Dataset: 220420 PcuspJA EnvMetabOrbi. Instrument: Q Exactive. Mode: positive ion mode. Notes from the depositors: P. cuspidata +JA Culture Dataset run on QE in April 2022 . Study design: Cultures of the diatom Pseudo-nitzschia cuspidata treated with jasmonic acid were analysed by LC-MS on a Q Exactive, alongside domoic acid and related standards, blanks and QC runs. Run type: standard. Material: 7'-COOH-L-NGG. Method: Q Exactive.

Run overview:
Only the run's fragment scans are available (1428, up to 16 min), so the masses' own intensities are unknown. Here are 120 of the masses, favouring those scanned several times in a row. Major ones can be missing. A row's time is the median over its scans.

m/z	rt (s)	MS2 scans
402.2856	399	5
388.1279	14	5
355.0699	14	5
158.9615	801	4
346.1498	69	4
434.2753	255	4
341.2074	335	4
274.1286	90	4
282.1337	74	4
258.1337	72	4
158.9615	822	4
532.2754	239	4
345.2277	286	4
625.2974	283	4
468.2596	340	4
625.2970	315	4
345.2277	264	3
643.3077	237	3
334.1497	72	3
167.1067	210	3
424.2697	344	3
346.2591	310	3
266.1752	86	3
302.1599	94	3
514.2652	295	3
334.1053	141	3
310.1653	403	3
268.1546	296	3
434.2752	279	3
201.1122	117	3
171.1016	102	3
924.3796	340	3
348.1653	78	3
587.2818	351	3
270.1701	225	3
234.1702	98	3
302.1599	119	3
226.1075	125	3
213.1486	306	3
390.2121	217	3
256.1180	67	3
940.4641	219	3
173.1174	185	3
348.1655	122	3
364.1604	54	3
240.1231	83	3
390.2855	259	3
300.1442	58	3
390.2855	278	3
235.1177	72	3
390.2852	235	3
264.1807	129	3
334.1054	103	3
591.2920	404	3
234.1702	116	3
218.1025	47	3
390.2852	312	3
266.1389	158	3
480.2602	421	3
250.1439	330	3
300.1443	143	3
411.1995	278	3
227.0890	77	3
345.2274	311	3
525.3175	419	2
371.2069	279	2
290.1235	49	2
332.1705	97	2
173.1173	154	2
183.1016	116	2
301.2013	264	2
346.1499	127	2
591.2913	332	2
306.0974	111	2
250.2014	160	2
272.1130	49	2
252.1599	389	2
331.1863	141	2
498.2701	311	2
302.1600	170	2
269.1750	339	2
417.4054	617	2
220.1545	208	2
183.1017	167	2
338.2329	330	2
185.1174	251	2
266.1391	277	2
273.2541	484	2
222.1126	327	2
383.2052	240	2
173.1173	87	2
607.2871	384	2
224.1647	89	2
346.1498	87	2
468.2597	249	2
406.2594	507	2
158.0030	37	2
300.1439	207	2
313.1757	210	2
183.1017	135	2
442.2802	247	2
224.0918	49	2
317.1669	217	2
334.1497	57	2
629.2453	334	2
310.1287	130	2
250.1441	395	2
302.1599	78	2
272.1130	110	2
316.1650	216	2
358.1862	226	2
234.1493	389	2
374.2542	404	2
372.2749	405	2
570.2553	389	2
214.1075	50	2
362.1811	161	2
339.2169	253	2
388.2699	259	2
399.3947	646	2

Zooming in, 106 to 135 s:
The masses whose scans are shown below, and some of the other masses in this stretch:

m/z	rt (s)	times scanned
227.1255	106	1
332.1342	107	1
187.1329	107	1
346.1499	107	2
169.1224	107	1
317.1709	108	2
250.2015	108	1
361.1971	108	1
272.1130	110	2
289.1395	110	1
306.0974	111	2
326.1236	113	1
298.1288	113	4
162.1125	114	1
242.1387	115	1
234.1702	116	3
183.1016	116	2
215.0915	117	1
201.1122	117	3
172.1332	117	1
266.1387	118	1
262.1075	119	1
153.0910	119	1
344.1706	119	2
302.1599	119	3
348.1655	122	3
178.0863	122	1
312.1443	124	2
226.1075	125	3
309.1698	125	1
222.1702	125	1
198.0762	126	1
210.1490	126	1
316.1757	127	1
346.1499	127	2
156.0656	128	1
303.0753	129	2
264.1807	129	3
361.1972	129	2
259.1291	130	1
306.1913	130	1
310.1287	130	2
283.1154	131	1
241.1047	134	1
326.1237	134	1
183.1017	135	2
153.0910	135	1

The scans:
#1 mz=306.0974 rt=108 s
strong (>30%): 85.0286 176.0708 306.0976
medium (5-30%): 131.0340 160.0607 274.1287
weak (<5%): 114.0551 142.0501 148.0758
Level 4: C15H15NO6 | [M+H]+.
Assigned peaks:
306.0976 precursor
176.0708 C10H10NO2+
160.0607 C6H10NO4+
131.0340 C5H7O4+
85.0286 C4H5O2+

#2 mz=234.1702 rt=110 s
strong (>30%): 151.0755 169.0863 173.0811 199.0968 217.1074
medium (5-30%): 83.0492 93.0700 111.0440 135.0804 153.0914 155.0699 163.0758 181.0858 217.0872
Ion C11H24NO4+, likely [M+NH4]+ of C11H20O4; structure open. Much of the strong signal is not assigned to this ion.

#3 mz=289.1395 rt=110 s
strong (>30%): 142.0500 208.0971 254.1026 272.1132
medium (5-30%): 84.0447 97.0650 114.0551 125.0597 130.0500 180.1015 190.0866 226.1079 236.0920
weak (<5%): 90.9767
Ion C12H21N2O6+, likely [M+NH4]+ of C12H17NO6; structure open. Class: Carboxylic acids and derivatives.
Assigned peaks:
272.1132 C12H18NO6+ (loss of NH3)
254.1026 C12H16NO5+ (loss of H2O + NH3)
236.0920 C12H14NO4+ (loss of 2 H2O + NH3)
226.1079 C11H16NO4+ (loss of CH5NO2)
208.0971 C11H14NO3+
190.0866 C11H12NO2+
180.1015 C10H14NO2+
142.0500 C6H8NO3+
130.0500 C5H8NO3+
125.0597 C7H9O2+
114.0551 C5H8NO2+
97.0650 C6H9O+
84.0447 C4H6NO+

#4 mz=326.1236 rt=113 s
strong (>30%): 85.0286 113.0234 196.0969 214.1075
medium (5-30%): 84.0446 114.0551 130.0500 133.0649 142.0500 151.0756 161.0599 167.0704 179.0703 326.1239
Ion C15H20NO7+, likely [M+H]+ of C15H19NO7; structure open.
Assigned peaks:
326.1239 precursor
214.1075 C10H16NO4+
196.0969 C10H14NO3+
179.0703 C10H11O3+
167.0704 C9H11O3+
161.0599 C10H9O2+
151.0756 C9H11O2+
142.0500 C6H8NO3+
133.0649 C9H9O+
130.0500 C5H8NO3+
114.0551 C5H8NO2+
113.0234 C5H5O3+
85.0286 C4H5O2+
84.0446 C4H6NO+

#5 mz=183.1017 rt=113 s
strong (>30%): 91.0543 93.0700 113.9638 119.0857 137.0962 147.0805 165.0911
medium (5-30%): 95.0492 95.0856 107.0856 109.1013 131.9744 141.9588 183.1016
Ion C10H15O3+, likely [M+H]+ of C10H14O3; structure open.
Assigned peaks:
183.1016 precursor
165.0911 C10H13O2+ (loss of H2O)
147.0805 C10H11O+ (loss of 2 H2O)
119.0857 C9H11+ (loss of CH2O2 + H2O)
109.1013 C8H13+ (loss of C2H2O3)
107.0856 C8H11+ (loss of C2H4O3)
95.0856 C7H11+ (loss of C3H4O3)
95.0492 C6H7O+ (loss of C4H8O2)
93.0700 C7H9+ (loss of C3H6O3)
91.0543 C7H7+ (loss of C3H8O3)

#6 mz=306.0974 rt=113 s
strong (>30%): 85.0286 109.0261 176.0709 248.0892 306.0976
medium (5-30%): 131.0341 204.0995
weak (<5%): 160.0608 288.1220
Low-mass fragments fit 131.0341 C5H7O4+, 85.0286 C4H5O2+.

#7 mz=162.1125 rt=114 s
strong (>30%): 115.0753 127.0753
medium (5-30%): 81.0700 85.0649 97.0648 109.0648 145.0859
The ion is C7H16NO3+.
Assigned peaks:
145.0859 C7H13O3+ (loss of NH3)
127.0753 C7H11O2+ (loss of H2O + NH3)
115.0753 C6H11O2+ (loss of CH5NO)
109.0648 C7H9O+ (loss of 2 H2O + NH3)
97.0648 C6H9O+
85.0649 C5H9O+ (loss of C2H7NO2)
81.0700 C6H9+

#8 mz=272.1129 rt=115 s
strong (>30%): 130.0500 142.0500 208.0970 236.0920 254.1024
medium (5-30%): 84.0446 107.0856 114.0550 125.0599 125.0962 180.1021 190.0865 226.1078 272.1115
Elutes with scan 3, and together they fit one molecule, C12H17NO6, as [M+NH4]+ there and [M+H]+ here. That would make the ion C12H18NO6+.
Assigned peaks:
272.1115 precursor
254.1024 C12H16NO5+ (loss of H2O)
236.0920 C12H14NO4+ (loss of 2 H2O)
226.1078 C11H16NO4+ (loss of CH2O2)
208.0970 C11H14NO3+ (loss of CH2O2 + H2O)
190.0865 C11H12NO2+
180.1021 C10H14NO2+ (loss of C2H4O4)
142.0500 C6H8NO3+
130.0500 C5H8NO3+
125.0962 C8H13O+
125.0599 C7H9O2+
114.0550 C5H8NO2+
107.0856 C8H11+
84.0446 C4H6NO+

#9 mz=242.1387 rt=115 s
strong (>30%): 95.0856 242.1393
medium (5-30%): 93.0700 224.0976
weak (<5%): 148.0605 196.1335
The ion is C12H20NO4+. Class: Carboxylic acids and derivatives.
Assigned peaks:
242.1393 precursor
95.0856 C7H11+
93.0700 C7H9+

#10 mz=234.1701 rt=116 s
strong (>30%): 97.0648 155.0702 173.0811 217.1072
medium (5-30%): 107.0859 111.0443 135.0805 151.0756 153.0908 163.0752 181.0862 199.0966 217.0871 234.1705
Ion C11H24NO4+, likely [M+NH4]+ of C11H20O4; structure open. Much of the strong signal is not assigned to this ion.

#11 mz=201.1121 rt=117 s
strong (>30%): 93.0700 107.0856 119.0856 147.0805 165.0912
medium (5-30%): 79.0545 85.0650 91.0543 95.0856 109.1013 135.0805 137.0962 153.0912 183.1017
The ion is C10H17O4+.
Assigned peaks:
183.1017 C10H15O3+ (loss of H2O)
165.0912 C10H13O2+ (loss of 2 H2O)
153.0912 C9H13O2+ (loss of CH4O2)
147.0805 C10H11O+ (loss of 3 H2O)
135.0805 C9H11O+
119.0856 C9H11+
109.1013 C8H13+ (loss of C2H4O4)
107.0856 C8H11+ (loss of C2H6O4)
95.0856 C7H11+
93.0700 C7H9+
91.0543 C7H7+
85.0650 C5H9O+
79.0545 C6H7+

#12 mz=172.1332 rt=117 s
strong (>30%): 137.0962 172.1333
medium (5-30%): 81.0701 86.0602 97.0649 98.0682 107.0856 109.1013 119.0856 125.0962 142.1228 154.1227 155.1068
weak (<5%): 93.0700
The ion is C9H18NO2+.
Assigned peaks:
172.1333 precursor
155.1068 C9H15O2+ (loss of NH3)
154.1227 C9H16NO+ (loss of H2O)
142.1228 C8H16NO+ (loss of CH2O)
125.0962 C8H13O+ (loss of CH5NO)
119.0856 C9H11+ (loss of 2 H2O + NH3)
109.1013 C8H13+ (loss of CH5NO2)
107.0856 C8H11+
97.0649 C6H9O+ (loss of C3H9NO)
93.0700 C7H9+
86.0602 C4H8NO+ (loss of C5H10O)
81.0701 C6H9+ (loss of C3H9NO2)

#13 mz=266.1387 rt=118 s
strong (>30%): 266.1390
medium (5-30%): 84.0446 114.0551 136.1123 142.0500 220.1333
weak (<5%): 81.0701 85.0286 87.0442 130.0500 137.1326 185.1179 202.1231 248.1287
The ion is C14H20NO4+. Class: Carboxylic acids and derivatives.
Assigned peaks:
266.1390 precursor
248.1287 C14H18NO3+ (loss of H2O)
220.1333 C13H18NO2+ (loss of CH2O2)
202.1231 C13H16NO+ (loss of CH2O2 + H2O)
185.1179 C10H17O3+ (loss of C4H3NO)
142.0500 C6H8NO3+
137.1326 C10H17+
136.1123 C9H14N+
130.0500 C5H8NO3+
114.0551 C5H8NO2+
87.0442 C4H7O2+
85.0286 C4H5O2+
84.0446 C4H6NO+
81.0701 C6H9+

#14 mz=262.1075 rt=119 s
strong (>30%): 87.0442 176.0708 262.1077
Ion C14H16NO4+, likely [M+H]+ of C14H15NO4; structure open.
Assigned peaks:
262.1077 precursor
176.0708 C10H10NO2+ (loss of C4H6O2)
87.0442 C4H7O2+
Possible structures for C14H15NO4 [M+H]+ (probability):
1-(1,3-dioxolan-2-ylmethyl)-7-methoxyquinolin-2-one, COc1ccc2ccc(=O)n(CC3OCCO3)c2c1 (0.07)
4-(1-methyl-2-oxoquinolin-6-yl)oxybutanoic acid, Cn1c(=O)ccc2cc(OCCCC(=O)O)ccc21 (0.06)
1-(1,3-dioxolan-2-ylmethyl)-6-methoxyquinolin-2-one, COc1ccc2c(ccc(=O)n2CC2OCCO2)c1 (0.03)
other (0.84)

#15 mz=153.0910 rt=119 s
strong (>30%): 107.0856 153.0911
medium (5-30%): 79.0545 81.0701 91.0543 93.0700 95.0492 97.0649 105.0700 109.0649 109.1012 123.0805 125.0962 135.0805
The ion is C9H13O2+.
Assigned peaks:
153.0911 precursor
135.0805 C9H11O+ (loss of H2O)
125.0962 C8H13O+ (loss of CO)
123.0805 C8H11O+ (loss of CH2O)
109.1012 C8H13+ (loss of CO2)
109.0649 C7H9O+ (loss of C2H4O)
107.0856 C8H11+ (loss of CH2O2)
105.0700 C8H9+ (loss of CH4O2)
97.0649 C6H9O+ (loss of C3H4O)
95.0492 C6H7O+ (loss of C3H6O)
93.0700 C7H9+ (loss of C2H4O2)
91.0543 C7H7+ (loss of C2H6O2)
81.0701 C6H9+ (loss of C3H4O2)
79.0545 C6H7+ (loss of C3H6O2)

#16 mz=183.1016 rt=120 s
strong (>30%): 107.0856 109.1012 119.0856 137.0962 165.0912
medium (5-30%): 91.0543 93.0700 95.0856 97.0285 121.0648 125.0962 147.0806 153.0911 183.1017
The ion is C10H15O3+.
Assigned peaks:
183.1017 precursor
165.0912 C10H13O2+ (loss of H2O)
153.0911 C9H13O2+ (loss of CH2O)
147.0806 C10H11O+ (loss of 2 H2O)
125.0962 C8H13O+ (loss of C2H2O2)
121.0648 C8H9O+ (loss of C2H6O2)
119.0856 C9H11+ (loss of CH2O2 + H2O)
109.1012 C8H13+ (loss of C2H2O3)
107.0856 C8H11+ (loss of C2H4O3)
97.0285 C5H5O2+ (loss of C5H10O)
95.0856 C7H11+ (loss of C3H4O3)
93.0700 C7H9+ (loss of C3H6O3)
91.0543 C7H7+ (loss of C3H8O3)

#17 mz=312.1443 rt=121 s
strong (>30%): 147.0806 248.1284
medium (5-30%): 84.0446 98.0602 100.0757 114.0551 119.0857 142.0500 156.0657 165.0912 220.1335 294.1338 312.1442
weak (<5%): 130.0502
Ion C15H22NO6+, likely [M+H]+ of C15H21NO6; structure open.
Assigned peaks:
312.1442 precursor
294.1338 C15H20NO5+ (loss of H2O)
248.1284 C14H18NO3+ (loss of CH2O2 + H2O)
220.1335 C13H18NO2+ (loss of C2H4O4)
165.0912 C10H13O2+
156.0657 C7H10NO3+
147.0806 C10H11O+
142.0500 C6H8NO3+
130.0502 C5H8NO3+
119.0857 C9H11+
114.0551 C5H8NO2+
100.0757 C5H10NO+
98.0602 C5H8NO+
84.0446 C4H6NO+

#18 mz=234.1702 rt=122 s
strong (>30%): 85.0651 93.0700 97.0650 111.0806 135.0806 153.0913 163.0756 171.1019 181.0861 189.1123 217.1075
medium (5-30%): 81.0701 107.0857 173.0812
Ion C11H24NO4+, likely [M+NH4]+ of C11H20O4; structure open.
Assigned peaks:
189.1123 C9H17O4+ (loss of C2H7N)
171.1019 C9H15O3+
153.0913 C9H13O2+
135.0806 C9H11O+
111.0806 C7H11O+
107.0857 C8H11+
97.0650 C6H9O+
93.0700 C7H9+
85.0651 C5H9O+
81.0701 C6H9+

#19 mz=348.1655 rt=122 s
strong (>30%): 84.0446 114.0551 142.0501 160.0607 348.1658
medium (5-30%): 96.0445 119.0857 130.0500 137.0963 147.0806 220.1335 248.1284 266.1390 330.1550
Ion C15H26NO8+, likely [M+H]+ of C15H25NO8; structure open. Class: Carboxylic acids and derivatives.
Assigned peaks:
348.1658 precursor
330.1550 C15H24NO7+ (loss of H2O)
266.1390 C14H20NO4+
248.1284 C14H18NO3+
220.1335 C13H18NO2+
160.0607 C6H10NO4+
147.0806 C10H11O+
142.0501 C6H8NO3+
130.0500 C5H8NO3+
119.0857 C9H11+
114.0551 C5H8NO2+
96.0445 C5H6NO+
84.0446 C4H6NO+

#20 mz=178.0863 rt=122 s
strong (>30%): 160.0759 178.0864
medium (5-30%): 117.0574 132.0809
Ion C10H12NO2+, likely [M+H]+ of C10H11NO2; structure open.
Assigned peaks:
178.0864 precursor
160.0759 C10H10NO+ (loss of H2O)
132.0809 C9H10N+ (loss of CH2O2)
Possible structures for C10H11NO2 [M+H]+ (probability):
5-Hydroxytryptophol, OCCc1c[nH]c2ccc(O)cc12 (0.26)
9-hydroxy-5,7,8,9-tetrahydrocyclohepta[b]pyridin-6-one, O=C1CCC(O)c2ncccc2C1 (0.04)
other (0.70)

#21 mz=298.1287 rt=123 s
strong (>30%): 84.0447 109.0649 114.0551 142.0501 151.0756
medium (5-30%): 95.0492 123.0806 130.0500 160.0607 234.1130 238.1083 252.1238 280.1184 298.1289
The ion is C14H20NO6+. Class: Carboxylic acids and derivatives.
Assigned peaks:
298.1289 precursor
280.1184 C14H18NO5+ (loss of H2O)
252.1238 C13H18NO4+ (loss of CH2O2)
238.1083 C12H16NO4+ (loss of C2H4O2)
234.1130 C13H16NO3+ (loss of CH2O2 + H2O)
160.0607 C6H10NO4+
151.0756 C9H11O2+
142.0501 C6H8NO3+
130.0500 C5H8NO3+
123.0806 C8H11O+
114.0551 C5H8NO2+
109.0649 C7H9O+
95.0492 C6H7O+
84.0447 C4H6NO+

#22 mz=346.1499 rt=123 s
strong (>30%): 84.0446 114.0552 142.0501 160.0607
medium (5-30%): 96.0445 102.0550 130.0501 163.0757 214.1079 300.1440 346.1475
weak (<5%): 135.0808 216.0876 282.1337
Ion C15H24NO8+, likely [M+H]+ of C15H23NO8; structure open. Class: Carboxylic acids and derivatives.
Assigned peaks:
346.1475 precursor
300.1440 C14H22NO6+ (loss of CH2O2)
282.1337 C14H20NO5+ (loss of CH2O2 + H2O)
216.0876 C9H14NO5+
214.1079 C10H16NO4+
163.0757 C10H11O2+
160.0607 C6H10NO4+
142.0501 C6H8NO3+
135.0808 C9H11O+
130.0501 C5H8NO3+
114.0552 C5H8NO2+
102.0550 C4H8NO2+
96.0445 C5H6NO+
84.0446 C4H6NO+

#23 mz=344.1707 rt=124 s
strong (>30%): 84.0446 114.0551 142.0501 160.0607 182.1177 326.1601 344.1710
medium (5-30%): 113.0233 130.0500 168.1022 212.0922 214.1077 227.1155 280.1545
The ion is C16H26NO7+. Class: Carboxylic acids and derivatives.
Assigned peaks:
344.1710 precursor
326.1601 C16H24NO6+ (loss of H2O)
280.1545 C15H22NO4+ (loss of CH2O2 + H2O)
227.1155 C11H17NO4+•
214.1077 C10H16NO4+
212.0922 C10H14NO4+
182.1177 C10H16NO2+
168.1022 C9H14NO2+
160.0607 C6H10NO4+
142.0501 C6H8NO3+
130.0500 C5H8NO3+
114.0551 C5H8NO2+
113.0233 C5H5O3+
84.0446 C4H6NO+

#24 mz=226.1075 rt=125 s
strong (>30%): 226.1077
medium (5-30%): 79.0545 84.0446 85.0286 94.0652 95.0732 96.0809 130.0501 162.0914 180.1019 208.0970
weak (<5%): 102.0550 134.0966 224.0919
Ion C11H16NO4+, likely [M+H]+ of C11H15NO4; structure open. Class: Carboxylic acids and derivatives.
Assigned peaks:
226.1077 precursor
208.0970 C11H14NO3+ (loss of H2O)
180.1019 C10H14NO2+ (loss of CH2O2)
162.0914 C10H12NO+ (loss of CH2O2 + H2O)
134.0966 C9H12N+ (loss of C2H4O4)
130.0501 C5H8NO3+ (loss of C6H8O)
102.0550 C4H8NO2+
96.0809 C6H10N+
94.0652 C6H8N+
85.0286 C4H5O2+
84.0446 C4H6NO+
79.0545 C6H7+

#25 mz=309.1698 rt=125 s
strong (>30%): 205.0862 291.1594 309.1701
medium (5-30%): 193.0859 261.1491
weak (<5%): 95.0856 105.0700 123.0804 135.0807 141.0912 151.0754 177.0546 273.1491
The ion is C17H25O5+.
Assigned peaks:
309.1701 precursor
291.1594 C17H23O4+ (loss of H2O)
261.1491 C16H21O3+ (loss of CH4O2)
205.0862 C12H13O3+
193.0859 C11H13O3+
151.0754 C9H11O2+
135.0807 C9H11O+

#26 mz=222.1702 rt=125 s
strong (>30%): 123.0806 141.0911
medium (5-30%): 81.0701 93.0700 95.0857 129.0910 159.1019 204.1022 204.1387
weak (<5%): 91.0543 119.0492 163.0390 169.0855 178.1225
Ion C10H24NO4+, likely [M+NH4]+ of C10H20O4; structure open.
Assigned peaks:
159.1019 C8H15O3+
141.0911 C8H13O2+
129.0910 C7H13O2+
123.0806 C8H11O+
95.0857 C7H11+
93.0700 C7H9+
81.0701 C6H9+

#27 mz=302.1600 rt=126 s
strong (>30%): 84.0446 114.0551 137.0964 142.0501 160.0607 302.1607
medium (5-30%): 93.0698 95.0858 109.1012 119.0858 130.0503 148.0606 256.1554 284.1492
Ion C14H24NO6+, likely [M+H]+ of C14H23NO6; structure open. Class: Carboxylic acids and derivatives.
Assigned peaks:
302.1607 precursor
284.1492 C14H22NO5+ (loss of H2O)
256.1554 C13H22NO4+ (loss of CH2O2)
160.0607 C6H10NO4+
148.0606 C5H10NO4+
142.0501 C6H8NO3+
130.0503 C5H8NO3+
119.0858 C9H11+
114.0551 C5H8NO2+
109.1012 C8H13+
95.0858 C7H11+
93.0698 C7H9+
84.0446 C4H6NO+

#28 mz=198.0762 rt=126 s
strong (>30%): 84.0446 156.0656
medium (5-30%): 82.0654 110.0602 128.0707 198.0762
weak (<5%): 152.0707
The ion is C9H12NO4+.
Assigned peaks:
198.0762 precursor
156.0656 C7H10NO3+ (loss of C2H2O)
128.0707 C6H10NO2+ (loss of C3H2O2)
110.0602 C6H8NO+ (loss of C3H4O3)
84.0446 C4H6NO+
82.0654 C5H8N+

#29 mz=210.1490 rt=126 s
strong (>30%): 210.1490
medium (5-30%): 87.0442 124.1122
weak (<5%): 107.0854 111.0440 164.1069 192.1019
The ion is C12H20NO2+.
Assigned peaks:
210.1490 precursor
124.1122 C8H14N+ (loss of C4H6O2)
111.0440 C6H7O2+ (loss of C6H13N)
107.0854 C8H11+
87.0442 C4H7O2+
Possible structures for C12H19NO2 [M+H]+ (probability):
7-cyanoheptyl 2-methylprop-2-enoate, C=C(C)C(=O)OCCCCCCCC#N (0.13)
other (0.87)

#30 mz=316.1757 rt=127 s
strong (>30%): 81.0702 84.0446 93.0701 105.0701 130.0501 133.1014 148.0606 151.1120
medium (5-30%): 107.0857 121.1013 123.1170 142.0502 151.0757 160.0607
Ion C15H26NO6+, likely [M+H]+ of C15H25NO6; structure open. Class: Carboxylic acids and derivatives.
Assigned peaks:
160.0607 C6H10NO4+
151.1120 C10H15O+
151.0757 C9H11O2+
148.0606 C5H10NO4+
142.0502 C6H8NO3+
133.1014 C10H13+
130.0501 C5H8NO3+
123.1170 C9H15+
107.0857 C8H11+
105.0701 C8H9+
93.0701 C7H9+
84.0446 C4H6NO+
81.0702 C6H9+

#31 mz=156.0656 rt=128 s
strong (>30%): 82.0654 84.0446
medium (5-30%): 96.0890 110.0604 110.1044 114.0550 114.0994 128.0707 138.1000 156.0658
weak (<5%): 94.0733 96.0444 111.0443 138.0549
The ion is C7H10NO3+.
Assigned peaks:
156.0658 precursor
138.0549 C7H8NO2+ (loss of H2O)
128.0707 C6H10NO2+ (loss of CO)
114.0550 C5H8NO2+ (loss of C2H2O)
111.0443 C6H7O2+ (loss of CH3NO)
110.0604 C6H8NO+ (loss of CH2O2)
96.0444 C5H6NO+ (loss of C2H4O2)
84.0446 C4H6NO+ (loss of C3H4O2)
82.0654 C5H8N+ (loss of C2H2O3)

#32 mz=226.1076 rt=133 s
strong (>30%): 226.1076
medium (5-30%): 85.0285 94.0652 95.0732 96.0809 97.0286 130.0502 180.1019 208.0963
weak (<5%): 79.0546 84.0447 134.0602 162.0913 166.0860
The ion is C11H16NO4+. Class: Carboxylic acids and derivatives.
Assigned peaks:
226.1076 precursor
208.0963 C11H14NO3+ (loss of H2O)
180.1019 C10H14NO2+ (loss of CH2O2)
166.0860 C9H12NO2+ (loss of C2H4O2)
162.0913 C10H12NO+ (loss of CH2O2 + H2O)
134.0602 C8H8NO+ (loss of C3H8O3)
130.0502 C5H8NO3+ (loss of C6H8O)
97.0286 C5H5O2+
96.0809 C6H10N+
94.0652 C6H8N+
85.0285 C4H5O2+
84.0447 C4H6NO+
79.0546 C6H7+

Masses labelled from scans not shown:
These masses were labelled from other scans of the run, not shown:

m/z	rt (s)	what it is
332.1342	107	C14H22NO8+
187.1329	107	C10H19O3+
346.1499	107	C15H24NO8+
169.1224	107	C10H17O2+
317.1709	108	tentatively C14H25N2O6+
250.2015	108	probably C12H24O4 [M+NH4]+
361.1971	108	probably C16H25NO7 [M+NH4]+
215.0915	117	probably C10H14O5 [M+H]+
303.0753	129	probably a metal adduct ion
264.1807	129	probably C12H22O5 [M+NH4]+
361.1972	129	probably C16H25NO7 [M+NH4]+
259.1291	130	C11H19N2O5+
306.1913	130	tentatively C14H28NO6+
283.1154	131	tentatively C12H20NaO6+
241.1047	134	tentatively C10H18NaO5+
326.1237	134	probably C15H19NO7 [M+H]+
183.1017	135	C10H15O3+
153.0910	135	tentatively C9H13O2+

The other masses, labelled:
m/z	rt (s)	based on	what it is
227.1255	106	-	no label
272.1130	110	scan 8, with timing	probably [M+H]+ of the molecule that gives 289.1395 (C12H17NO6)
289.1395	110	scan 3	probably C12H17NO6 [M+NH4]+
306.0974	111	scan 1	probably C15H15NO6 [M+H]+
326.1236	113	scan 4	probably C15H19NO7 [M+H]+
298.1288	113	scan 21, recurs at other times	C14H20NO6+ (perhaps background, or a peak's tail)
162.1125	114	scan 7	C7H16NO3+
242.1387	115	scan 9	C12H20NO4+
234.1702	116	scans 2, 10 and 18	probably C11H20O4 [M+NH4]+ (the spectrum may be mixed)
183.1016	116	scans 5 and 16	probably C10H14O3 [M+H]+
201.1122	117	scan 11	C10H17O4+
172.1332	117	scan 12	C9H18NO2+
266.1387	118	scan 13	C14H20NO4+
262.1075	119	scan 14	probably C14H15NO4 [M+H]+
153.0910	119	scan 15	C9H13O2+
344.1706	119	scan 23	C16H26NO7+
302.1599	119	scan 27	probably C14H23NO6 [M+H]+
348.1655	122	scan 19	probably C15H25NO8 [M+H]+
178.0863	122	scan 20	probably C10H11NO2 [M+H]+
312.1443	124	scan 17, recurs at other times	probably C15H21NO6 [M+H]+ (perhaps background, or a peak's tail)
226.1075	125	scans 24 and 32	probably C11H15NO4 [M+H]+
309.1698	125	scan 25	C17H25O5+
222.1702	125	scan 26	probably C10H20O4 [M+NH4]+
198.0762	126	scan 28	C9H12NO4+
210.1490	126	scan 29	C12H20NO2+
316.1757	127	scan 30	probably C15H25NO6 [M+H]+
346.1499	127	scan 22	probably C15H23NO8 [M+H]+
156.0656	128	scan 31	C7H10NO3+
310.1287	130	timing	probably [M+H-2H2O]+ of the molecule that gives 346.1499 (C15H23NO8)

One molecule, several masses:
- At 110 s, 2 masses probably come from one molecule, C12H17NO6: 289.1395 [M+NH4]+ and 272.1130 [M+H]+.
- At 127 s, 2 masses probably come from one molecule, C15H23NO8: 346.1499 [M+H]+ and 310.1287 [M+H-2H2O]+.